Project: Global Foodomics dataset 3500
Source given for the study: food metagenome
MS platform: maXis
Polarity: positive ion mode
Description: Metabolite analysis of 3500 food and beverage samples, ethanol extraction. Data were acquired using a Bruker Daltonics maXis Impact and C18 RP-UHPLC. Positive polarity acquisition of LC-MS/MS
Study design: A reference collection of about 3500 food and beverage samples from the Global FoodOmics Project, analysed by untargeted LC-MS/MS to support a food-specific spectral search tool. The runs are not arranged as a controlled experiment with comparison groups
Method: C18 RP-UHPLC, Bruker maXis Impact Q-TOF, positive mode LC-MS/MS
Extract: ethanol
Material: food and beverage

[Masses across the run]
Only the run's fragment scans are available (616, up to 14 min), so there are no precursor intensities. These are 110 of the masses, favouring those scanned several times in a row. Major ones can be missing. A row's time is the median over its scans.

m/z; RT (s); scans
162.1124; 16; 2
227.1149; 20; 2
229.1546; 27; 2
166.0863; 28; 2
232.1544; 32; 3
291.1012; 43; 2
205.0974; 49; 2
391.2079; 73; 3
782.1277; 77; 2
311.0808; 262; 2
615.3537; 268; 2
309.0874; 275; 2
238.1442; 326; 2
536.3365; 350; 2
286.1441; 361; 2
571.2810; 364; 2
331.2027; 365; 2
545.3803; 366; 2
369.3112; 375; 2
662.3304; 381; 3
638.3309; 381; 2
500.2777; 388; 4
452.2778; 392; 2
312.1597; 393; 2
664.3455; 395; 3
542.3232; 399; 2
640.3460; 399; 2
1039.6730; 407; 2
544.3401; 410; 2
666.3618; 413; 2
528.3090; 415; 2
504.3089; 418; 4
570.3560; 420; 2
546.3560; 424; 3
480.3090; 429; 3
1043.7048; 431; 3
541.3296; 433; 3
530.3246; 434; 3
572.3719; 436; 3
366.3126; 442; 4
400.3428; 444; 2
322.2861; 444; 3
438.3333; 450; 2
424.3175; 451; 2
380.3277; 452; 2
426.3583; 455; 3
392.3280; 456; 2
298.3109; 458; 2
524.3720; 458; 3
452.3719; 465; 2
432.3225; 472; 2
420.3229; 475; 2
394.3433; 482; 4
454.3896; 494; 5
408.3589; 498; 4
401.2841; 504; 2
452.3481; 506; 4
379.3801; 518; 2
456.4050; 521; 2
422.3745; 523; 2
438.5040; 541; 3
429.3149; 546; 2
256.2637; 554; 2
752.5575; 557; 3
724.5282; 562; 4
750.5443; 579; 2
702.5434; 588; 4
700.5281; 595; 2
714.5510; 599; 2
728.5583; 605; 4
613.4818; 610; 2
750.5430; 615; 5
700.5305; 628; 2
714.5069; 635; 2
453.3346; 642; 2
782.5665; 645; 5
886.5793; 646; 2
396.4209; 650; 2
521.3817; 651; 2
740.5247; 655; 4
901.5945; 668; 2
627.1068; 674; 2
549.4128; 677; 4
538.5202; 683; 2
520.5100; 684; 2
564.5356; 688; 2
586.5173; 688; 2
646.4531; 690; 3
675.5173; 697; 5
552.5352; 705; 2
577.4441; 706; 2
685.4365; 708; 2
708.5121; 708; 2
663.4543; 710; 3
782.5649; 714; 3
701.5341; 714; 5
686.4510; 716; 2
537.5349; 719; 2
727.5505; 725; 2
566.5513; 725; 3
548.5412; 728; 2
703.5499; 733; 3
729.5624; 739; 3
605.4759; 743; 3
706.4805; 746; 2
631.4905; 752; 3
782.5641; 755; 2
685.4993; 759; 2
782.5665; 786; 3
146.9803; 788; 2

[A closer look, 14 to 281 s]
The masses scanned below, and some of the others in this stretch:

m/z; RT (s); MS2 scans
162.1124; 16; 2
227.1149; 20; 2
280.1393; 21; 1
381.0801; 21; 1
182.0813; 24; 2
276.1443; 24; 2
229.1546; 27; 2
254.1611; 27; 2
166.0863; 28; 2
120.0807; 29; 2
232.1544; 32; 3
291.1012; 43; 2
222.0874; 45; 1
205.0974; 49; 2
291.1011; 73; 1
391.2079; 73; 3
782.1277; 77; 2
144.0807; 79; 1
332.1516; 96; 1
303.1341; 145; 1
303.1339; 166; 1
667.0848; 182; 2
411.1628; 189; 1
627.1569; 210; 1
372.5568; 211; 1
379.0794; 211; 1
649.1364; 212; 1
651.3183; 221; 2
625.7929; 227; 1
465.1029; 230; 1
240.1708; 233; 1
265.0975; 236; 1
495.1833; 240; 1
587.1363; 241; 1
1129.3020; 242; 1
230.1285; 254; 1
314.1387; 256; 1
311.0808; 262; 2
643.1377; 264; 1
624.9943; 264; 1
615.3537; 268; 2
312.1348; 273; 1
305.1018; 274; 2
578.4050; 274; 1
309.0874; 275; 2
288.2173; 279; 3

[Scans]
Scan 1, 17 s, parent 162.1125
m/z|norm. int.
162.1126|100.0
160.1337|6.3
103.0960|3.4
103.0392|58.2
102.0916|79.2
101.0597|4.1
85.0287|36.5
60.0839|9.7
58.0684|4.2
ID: Ion formula C7H16NO3+; adduct and structure open. Estimated probability 1.00.
Peaks:
  162.1126 precursor
  103.0392 C4H7O3+ (loss of C3H9N)
  102.0916 C5H12NO+ (loss of C2H4O2)
  101.0597 C5H9O2+ (loss of C2H7NO)
  85.0287 C4H5O2+

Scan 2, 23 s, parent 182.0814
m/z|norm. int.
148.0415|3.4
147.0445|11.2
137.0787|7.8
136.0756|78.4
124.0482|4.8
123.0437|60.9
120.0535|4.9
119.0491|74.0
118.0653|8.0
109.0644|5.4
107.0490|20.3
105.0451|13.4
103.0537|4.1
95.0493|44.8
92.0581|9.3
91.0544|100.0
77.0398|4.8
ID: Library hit: Tyrosine; C9H11NO3; [M+H]+; NC(Cc1ccc(O)cc1)C(=O)O.
Peaks:
  147.0445 C9H7O2+ (loss of H2O + NH3)
  136.0756 C8H10NO+ tyrosine immonium
  123.0437 C7H7O2+ (loss of C2H5NO)
  119.0491 C8H7O+ (loss of CH5NO2)
  118.0653 C8H8N+ (loss of CH2O2 + H2O)
  109.0644 C7H9O+ (loss of C2H3NO2)
  107.0490 C7H7O+ hydroxybenzyl
  103.0537 C8H7+ (loss of CH5NO3)
  95.0493 C6H7O+ (loss of C3H5NO2)
  91.0544 C7H7+ benzyl/tropylium

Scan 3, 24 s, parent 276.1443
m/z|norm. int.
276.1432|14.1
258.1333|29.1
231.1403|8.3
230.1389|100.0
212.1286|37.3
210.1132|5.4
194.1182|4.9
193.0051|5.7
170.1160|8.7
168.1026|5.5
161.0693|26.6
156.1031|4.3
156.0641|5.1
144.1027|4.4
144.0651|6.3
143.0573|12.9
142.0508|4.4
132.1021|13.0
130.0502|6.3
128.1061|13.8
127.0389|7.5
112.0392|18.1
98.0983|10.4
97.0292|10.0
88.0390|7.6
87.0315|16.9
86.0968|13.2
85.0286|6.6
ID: Ion formula C12H22NO6+; adduct and structure open. Estimated probability 1.00.
Peaks:
  276.1432 precursor
  258.1333 C12H20NO5+ (loss of H2O)
  230.1389 C11H20NO4+ (loss of CH2O2)
  212.1286 C11H18NO3+ (loss of CH2O2 + H2O)
  210.1132 C11H16NO3+
  194.1182 C11H16NO2+
  168.1026 C9H14NO2+
  156.1031 C8H14NO2+
  144.1027 C7H14NO2+
  144.0651 C6H10NO3+
  142.0508 C6H8NO3+
  132.1021 C6H14NO2+
  130.0502 C5H8NO3+
  127.0389 C6H7O3+
  112.0392 C5H6NO2+
  97.0292 C5H5O2+
  88.0390 C3H6NO2+
  86.0968 C5H12N+
  85.0286 C4H5O2+

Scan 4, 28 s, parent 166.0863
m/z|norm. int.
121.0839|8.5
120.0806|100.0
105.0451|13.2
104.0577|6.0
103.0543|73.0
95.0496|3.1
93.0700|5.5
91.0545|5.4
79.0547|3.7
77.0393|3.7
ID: [M+H]+ of Phenylalanine (C9H11NO2); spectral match. NC(Cc1ccccc1)C(=O)O.
Peaks:
  120.0806 C8H10N+ phenylalanine immonium
  103.0543 C8H7+ (loss of CH5NO2)
  95.0496 C6H7O+ (loss of C3H5NO)
  93.0700 C7H9+ (loss of C2H3NO2)
  91.0545 C7H7+ benzyl/tropylium
  79.0547 C6H7+ (loss of C3H5NO2)

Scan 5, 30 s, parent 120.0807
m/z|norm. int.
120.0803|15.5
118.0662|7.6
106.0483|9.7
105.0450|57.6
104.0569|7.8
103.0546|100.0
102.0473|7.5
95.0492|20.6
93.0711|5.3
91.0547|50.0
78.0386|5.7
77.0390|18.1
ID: Ion formula C8H10N+; adduct and structure open. Possibly formed in the source. Estimated probability 1.00.
Peaks:
  120.0803 precursor
  103.0546 C8H7+ (loss of NH3)
  91.0547 C7H7+ (loss of CH3N)
  77.0390 C6H5+ (loss of C2H5N)

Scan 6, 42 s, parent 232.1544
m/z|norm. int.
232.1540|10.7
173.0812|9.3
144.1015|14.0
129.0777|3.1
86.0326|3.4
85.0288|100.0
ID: Lipid: CAR 4:0 (C11H21NO4, [M+H]+).
Peaks:
  232.1540 precursor
  173.0812 C8H13O4+ (loss of C3H9N)
  144.1015 C7H14NO2+ (loss of C4H8O2)
  85.0288 C4H5O2+

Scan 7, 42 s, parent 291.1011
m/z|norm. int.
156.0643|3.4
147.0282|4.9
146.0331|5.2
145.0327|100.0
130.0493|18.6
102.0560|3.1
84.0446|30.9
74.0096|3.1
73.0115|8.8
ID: Neutral formula C11H18N2O5S ([M+H]+); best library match Glutamyl-S-allylcysteine, SMILES C=CCSCC(NC(=O)CCC(N)C(=O)O)C(=O)O.
Peaks:
  145.0327 C6H9O2S+
  130.0493 C5H8NO3+
  84.0446 C4H6NO+
  73.0115 C3H5S+

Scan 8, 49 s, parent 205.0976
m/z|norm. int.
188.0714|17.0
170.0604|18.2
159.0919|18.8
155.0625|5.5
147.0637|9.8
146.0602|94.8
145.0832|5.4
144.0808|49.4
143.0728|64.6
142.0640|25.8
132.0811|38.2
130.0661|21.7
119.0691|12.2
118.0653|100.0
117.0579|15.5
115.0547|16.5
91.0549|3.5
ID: Level 2: Tryptophan | C11H12N2O2 | [M+H]+ | NC(Cc1c[nH]c2ccccc12)C(=O)O.
Peaks:
  188.0714 C11H10NO2+ (loss of NH3)
  170.0604 C11H8NO+ (loss of H2O + NH3)
  159.0919 C10H11N2+ tryptophan immonium
  146.0602 C9H8NO+ (loss of C2H5NO)
  144.0808 C10H10N+ (loss of CH3NO2)
  143.0728 C10H9N+•
  132.0811 C9H10N+ (loss of C2H3NO2)
  130.0661 C9H8N+ indolylmethyl (quinolinium)
  118.0653 C8H8N+ (loss of C3H5NO2)
  117.0579 C8H7N+•
  115.0547 C9H7+ (loss of C2H6N2O2)
  91.0549 C7H7+

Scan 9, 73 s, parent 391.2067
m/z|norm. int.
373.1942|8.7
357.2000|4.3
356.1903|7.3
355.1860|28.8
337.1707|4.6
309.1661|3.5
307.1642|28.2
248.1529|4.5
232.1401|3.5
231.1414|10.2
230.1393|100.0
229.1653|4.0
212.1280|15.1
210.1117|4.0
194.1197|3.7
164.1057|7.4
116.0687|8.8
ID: Ion C17H31N2O8+, likely [M+H]+ of C17H30N2O8; structure open. Estimated probability 0.92.
Peaks:
  355.1860 C17H27N2O6+ (loss of 2 H2O)
  230.1393 C11H20NO4+
  212.1280 C11H18NO3+
Candidates for C17H30N2O8 [M+H]+, with the chance of each:
  CC(C)CC(NCC(=O)C(O)C(O)C(O)CO)C(=O)N1CCCC1C(=O)O (in silico): 17%
  CCC(C)C(NCC(=O)C(O)C(O)C(O)CO)C(=O)N1CCCC1C(=O)O (in silico): 3%
  none of these: 80%

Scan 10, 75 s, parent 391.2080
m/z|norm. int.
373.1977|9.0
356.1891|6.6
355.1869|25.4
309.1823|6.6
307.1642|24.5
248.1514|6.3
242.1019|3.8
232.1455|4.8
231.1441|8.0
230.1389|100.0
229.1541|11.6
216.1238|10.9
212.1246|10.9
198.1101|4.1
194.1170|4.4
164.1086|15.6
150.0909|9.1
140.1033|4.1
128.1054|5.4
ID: Ion C17H31N2O8+, likely [M+H]+ of C17H30N2O8; structure open. Estimated probability 0.92.
Peaks:
  373.1977 C17H29N2O7+ (loss of H2O)
  355.1869 C17H27N2O6+ (loss of 2 H2O)
  309.1823 C16H25N2O4+
  230.1389 C11H20NO4+
  229.1541 C11H21N2O3+
  216.1238 C10H18NO4+
  194.1170 C11H16NO2+
  150.0909 C9H12NO+
Candidates for C17H30N2O8 [M+H]+, with the chance of each:
  CC(C)CC(NCC(=O)C(O)C(O)C(O)CO)C(=O)N1CCCC1C(=O)O (in silico): 17%
  CCC(C)C(NCC(=O)C(O)C(O)C(O)CO)C(=O)N1CCCC1C(=O)O (in silico): 3%
  none of these: 80%

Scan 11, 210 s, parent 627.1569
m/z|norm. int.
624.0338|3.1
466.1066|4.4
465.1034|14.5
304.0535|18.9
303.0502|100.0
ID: Ion formula C27H31O17+; adduct and structure open. Estimated probability 0.99. Likely class: Flavonoids.
Peaks:
  465.1034 C21H21O12+
  303.0502 C15H11O7+
Candidates, with the chance of each:
  Delphinidin 3,5-diglucoside, OCC1OC(Oc2cc3c(OC4OC(CO)C(O)C(O)C4O)cc(O)cc3[o+]c2-c2cc(O)c(O)c(O)c2)C(O)C(O)C1O as [M]+: 18%
  q-Gal-glu, O=c1c(OC2OC(CO)C(O)C(O)C2O)c(-c2ccc(O)c(O)c2)oc2cc(OC3OC(CO)C(O)C(O)C3O)cc(O)c12 as [M+H]+: 8%
  none of these: 74%

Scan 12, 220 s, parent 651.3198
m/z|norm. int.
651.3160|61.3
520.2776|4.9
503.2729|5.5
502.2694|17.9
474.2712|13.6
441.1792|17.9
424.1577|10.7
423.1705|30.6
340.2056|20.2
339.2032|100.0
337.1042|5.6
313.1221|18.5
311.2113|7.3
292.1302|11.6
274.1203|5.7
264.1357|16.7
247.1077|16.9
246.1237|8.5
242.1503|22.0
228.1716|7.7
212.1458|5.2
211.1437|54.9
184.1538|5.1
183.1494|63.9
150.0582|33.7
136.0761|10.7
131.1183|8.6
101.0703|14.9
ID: Ion C30H47N6O8S+, likely [M+H]+ of C30H46N6O8S; structure open. Estimated probability 0.99.
Peaks:
  651.3160 precursor
  520.2776 C25H38N5O7+
  502.2694 C22H40N5O6S+
  474.2712 C24H36N5O5+
  423.1705 C19H27N4O5S+
  339.2032 C16H27N4O4+
  292.1302 C14H18N3O4+
  247.1077 C13H15N2O3+
  246.1237 C13H16N3O2+
  242.1503 C11H20N3O3+
  228.1716 C11H22N3O2+
  211.1437 C11H19N2O2+
  183.1494 C10H19N2O+
  150.0582 C5H12NO2S+
  136.0761 C8H10NO+
  131.1183 C6H15N2O+
  101.0703 C4H9N2O+
Candidates for C30H46N6O8S [M+H]+, with the chance of each:
  CCC(C)C(NC(=O)C1CCCN1)C(=O)NC(CCC(N)=O)C(=O)NC(Cc1ccc(O)cc1)C(=O)NC(CCSC)C(=O)O (in silico): 7%
  CSCCC(NC(=O)C(Cc1ccc(O)cc1)NC(=O)C(CCC(N)=O)NC(=O)C(CC(C)C)NC(=O)C1CCCN1)C(=O)O (in silico): 4%
  none of these: 89%

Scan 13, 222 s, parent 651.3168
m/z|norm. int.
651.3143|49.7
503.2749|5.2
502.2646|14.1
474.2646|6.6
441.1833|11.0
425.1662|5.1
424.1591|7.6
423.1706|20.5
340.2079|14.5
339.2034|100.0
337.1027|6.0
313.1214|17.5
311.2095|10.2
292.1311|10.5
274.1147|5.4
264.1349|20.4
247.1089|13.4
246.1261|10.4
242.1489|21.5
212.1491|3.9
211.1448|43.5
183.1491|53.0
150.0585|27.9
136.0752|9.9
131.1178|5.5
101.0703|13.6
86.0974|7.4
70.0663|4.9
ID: Ion C30H47N6O8S+, likely [M+H]+ of C30H46N6O8S; structure open. Estimated probability 0.99. Likely class: Polypeptides.
Peaks:
  651.3143 precursor
  503.2749 C27H39N2O7+
  474.2646 C22H40N3O6S+
  423.1706 C19H27N4O5S+
  339.2034 C16H27N4O4+
  311.2095 C17H29NO4+•
  274.1147 C9H16N5O5+
  264.1349 C13H18N3O3+
  247.1089 C13H15N2O3+
  242.1489 C9H18N6O2+•
  211.1448 C11H19N2O2+
  183.1491 C10H19N2O+
  150.0585 C5H12NO2S+
  136.0752 C8H10NO+
  131.1178 C6H15N2O+
  101.0703 C4H9N2O+
  86.0974 C5H12N+
Candidates for C30H46N6O8S [M+H]+, with the chance of each:
  CCC(C)C(NC(=O)C1CCCN1)C(=O)NC(CCC(N)=O)C(=O)NC(Cc1ccc(O)cc1)C(=O)NC(CCSC)C(=O)O (in silico): 7%
  CSCCC(NC(=O)C(Cc1ccc(O)cc1)NC(=O)C(CCC(N)=O)NC(=O)C(CC(C)C)NC(=O)C1CCCN1)C(=O)O (in silico): 4%
  none of these: 89%

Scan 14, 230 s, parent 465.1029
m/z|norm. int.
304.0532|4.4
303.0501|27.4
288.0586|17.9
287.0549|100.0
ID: Ion formula C21H21O12+; adduct and structure open. Estimated probability 1.00.
Peaks:
  303.0501 C15H11O7+
  287.0549 C15H11O6+

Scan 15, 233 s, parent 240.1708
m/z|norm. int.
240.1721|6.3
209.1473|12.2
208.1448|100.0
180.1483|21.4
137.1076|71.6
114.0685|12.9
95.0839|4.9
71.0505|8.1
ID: Ion C12H22N3O2+, likely [M+H]+ of C12H21N3O2; structure open. Estimated probability 0.97.
Peaks:
  240.1721 precursor
  208.1448 C11H18N3O+ (loss of CH4O)
  137.1076 C8H13N2+

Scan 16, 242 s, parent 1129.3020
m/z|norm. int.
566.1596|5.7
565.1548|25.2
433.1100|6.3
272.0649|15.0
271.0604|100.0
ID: Ion formula C52H57O28+; adduct and structure open. Estimated probability 0.99.
Peaks:
  271.0604 C15H11O5+
Candidates for C26H28O14 [2M+H]+, with the chance of each:
  Apiin, O=c1cc(-c2ccc(O)cc2)oc2cc(OC3OC(CO)C(O)C(O)C3OC3OCC(O)(CO)C3O)cc(O)c12: 17%
  none of these: 83%

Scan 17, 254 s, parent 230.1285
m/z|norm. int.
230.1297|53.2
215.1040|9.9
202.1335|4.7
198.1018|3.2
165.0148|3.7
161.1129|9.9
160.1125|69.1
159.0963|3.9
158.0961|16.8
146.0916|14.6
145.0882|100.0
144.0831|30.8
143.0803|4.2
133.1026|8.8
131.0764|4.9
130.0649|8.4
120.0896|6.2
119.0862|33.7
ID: Ion C13H16N3O+, likely [M+H]+ of C13H15N3O; structure open. Estimated probability 0.95.
Peaks:
  230.1297 precursor
  202.1335 C12H16N3+ (loss of CO)
  160.1125 C11H14N+ (loss of C2H2N2O)
  158.0961 C11H12N+ (loss of C2H4N2O)
  145.0882 C10H11N+•
  130.0649 C9H8N+
  119.0862 C9H11+
Candidates for C13H15N3O [M+H]+, with the chance of each:
  Cc1cc(C)c(C=C2N=C(N)NC2=O)c(C)c1: 12%
  none of these: 88%

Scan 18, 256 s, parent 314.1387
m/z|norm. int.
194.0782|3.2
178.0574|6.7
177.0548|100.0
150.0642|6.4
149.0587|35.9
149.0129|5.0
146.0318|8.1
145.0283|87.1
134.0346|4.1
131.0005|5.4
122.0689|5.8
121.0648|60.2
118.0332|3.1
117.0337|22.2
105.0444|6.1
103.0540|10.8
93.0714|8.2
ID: Level 2: feruloyltyramine | C18H19NO4 | [M+H]+ | COc1cc(C=CC(=O)NCCc2ccc(O)cc2)ccc1O.
Peaks:
  177.0548 C10H9O3+ feruloyl acylium
  145.0283 C9H5O2+
  121.0648 C8H9O+
  117.0337 C8H5O+
  103.0540 C8H7+

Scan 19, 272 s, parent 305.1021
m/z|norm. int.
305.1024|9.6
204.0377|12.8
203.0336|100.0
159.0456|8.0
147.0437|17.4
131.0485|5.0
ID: Oxypeucedanin, C16H16O6, [M+H]+, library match (level 2). SMILES CC(C)(O)C(O)COc1c2ccoc2cc2oc(=O)ccc12.
Peaks:
  305.1024 precursor
  203.0336 C11H7O4+
  147.0437 C9H7O2+
  131.0485 C9H7O+

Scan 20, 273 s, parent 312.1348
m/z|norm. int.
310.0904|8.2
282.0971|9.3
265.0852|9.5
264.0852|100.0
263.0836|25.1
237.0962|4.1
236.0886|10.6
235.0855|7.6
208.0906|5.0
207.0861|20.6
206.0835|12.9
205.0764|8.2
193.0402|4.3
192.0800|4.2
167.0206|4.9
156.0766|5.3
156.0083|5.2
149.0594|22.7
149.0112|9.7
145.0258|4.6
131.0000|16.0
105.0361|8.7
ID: Ion formula C17H18N3O3+; adduct and structure open. This scan alone may not settle the call. Much of the strong signal is not assigned to this ion.

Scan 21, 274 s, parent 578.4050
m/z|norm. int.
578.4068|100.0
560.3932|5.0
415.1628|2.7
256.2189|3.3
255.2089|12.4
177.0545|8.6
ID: Ion formula C33H56NO7+; adduct and structure open. Estimated probability 0.96. Likely class: Steroids and steroid derivatives. This scan alone may not settle the call.
Peaks:
  578.4068 precursor
  560.3932 C33H54NO6+ (loss of H2O)
  256.2189 C19H28+•
  177.0545 C10H9O3+

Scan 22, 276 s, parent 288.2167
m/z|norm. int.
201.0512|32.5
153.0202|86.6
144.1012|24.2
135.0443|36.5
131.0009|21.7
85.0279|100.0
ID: Ion formula C15H30NO4+; adduct and structure open. Estimated probability 0.93.
Peaks:
  144.1012 C7H14NO2+
  135.0443 C8H7O2+
  85.0279 C4H5O2+

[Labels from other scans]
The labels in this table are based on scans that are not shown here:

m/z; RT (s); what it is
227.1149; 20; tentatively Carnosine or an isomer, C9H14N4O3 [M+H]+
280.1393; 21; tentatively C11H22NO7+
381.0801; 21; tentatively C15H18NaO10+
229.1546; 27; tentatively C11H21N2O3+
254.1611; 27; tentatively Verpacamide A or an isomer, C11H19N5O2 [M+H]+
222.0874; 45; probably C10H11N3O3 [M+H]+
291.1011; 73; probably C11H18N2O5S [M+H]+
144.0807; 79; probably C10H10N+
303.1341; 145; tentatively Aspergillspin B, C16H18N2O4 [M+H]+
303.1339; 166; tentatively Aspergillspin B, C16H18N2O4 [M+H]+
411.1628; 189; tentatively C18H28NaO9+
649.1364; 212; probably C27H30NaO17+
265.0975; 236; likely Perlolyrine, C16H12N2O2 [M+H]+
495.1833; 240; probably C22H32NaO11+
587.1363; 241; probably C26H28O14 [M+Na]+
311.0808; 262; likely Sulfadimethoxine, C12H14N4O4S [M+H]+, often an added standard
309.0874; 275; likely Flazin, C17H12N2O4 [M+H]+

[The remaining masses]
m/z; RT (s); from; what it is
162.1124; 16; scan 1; C7H16NO3+
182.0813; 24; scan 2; putatively Tyrosine, C9H11NO3 [M+H]+
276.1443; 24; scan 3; C12H22NO6+
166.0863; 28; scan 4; putatively Phenylalanine, C9H11NO2 [M+H]+
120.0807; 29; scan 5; C8H10N+
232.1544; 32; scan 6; CAR 4:0, C11H21NO4 [M+H]+
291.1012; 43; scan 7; putatively Glutamyl-S-allylcysteine, C11H18N2O5S [M+H]+
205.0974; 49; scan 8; putatively Tryptophan, C11H12N2O2 [M+H]+
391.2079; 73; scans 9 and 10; probably C17H30N2O8 [M+H]+
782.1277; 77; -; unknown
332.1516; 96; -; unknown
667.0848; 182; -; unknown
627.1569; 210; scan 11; C27H31O17+
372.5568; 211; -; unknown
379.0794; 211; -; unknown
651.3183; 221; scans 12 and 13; probably C30H46N6O8S [M+H]+
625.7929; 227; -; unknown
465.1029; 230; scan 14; C21H21O12+
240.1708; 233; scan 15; probably C12H21N3O2 [M+H]+
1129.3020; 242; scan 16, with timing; probably [2M+H]+ of the molecule that gives 587.1363 (C26H28O14)
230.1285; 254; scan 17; probably C13H15N3O [M+H]+
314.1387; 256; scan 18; putatively feruloyltyramine, C18H19NO4 [M+H]+
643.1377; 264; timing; probably [2M+Na]+ of the molecule that gives 311.0808 (likely Sulfadimethoxine), often an added standard
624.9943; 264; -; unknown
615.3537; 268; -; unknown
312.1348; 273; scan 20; probably C17H18N3O3+ (the spectrum may be mixed)
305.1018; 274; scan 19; putatively Oxypeucedanin, C16H16O6 [M+H]+
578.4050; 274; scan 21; probably C33H56NO7+
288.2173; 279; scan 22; C15H30NO4+

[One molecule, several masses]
- At 241 s, 2 masses probably come from one molecule, C26H28O14: 587.1363 [M+Na]+ and 1129.3020 [2M+H]+.
- At 262 s, 2 masses probably come from one molecule, likely Sulfadimethoxine (C12H14N4O4S), often an added standard: 311.0808 [M+H]+ and 643.1377 [2M+Na]+.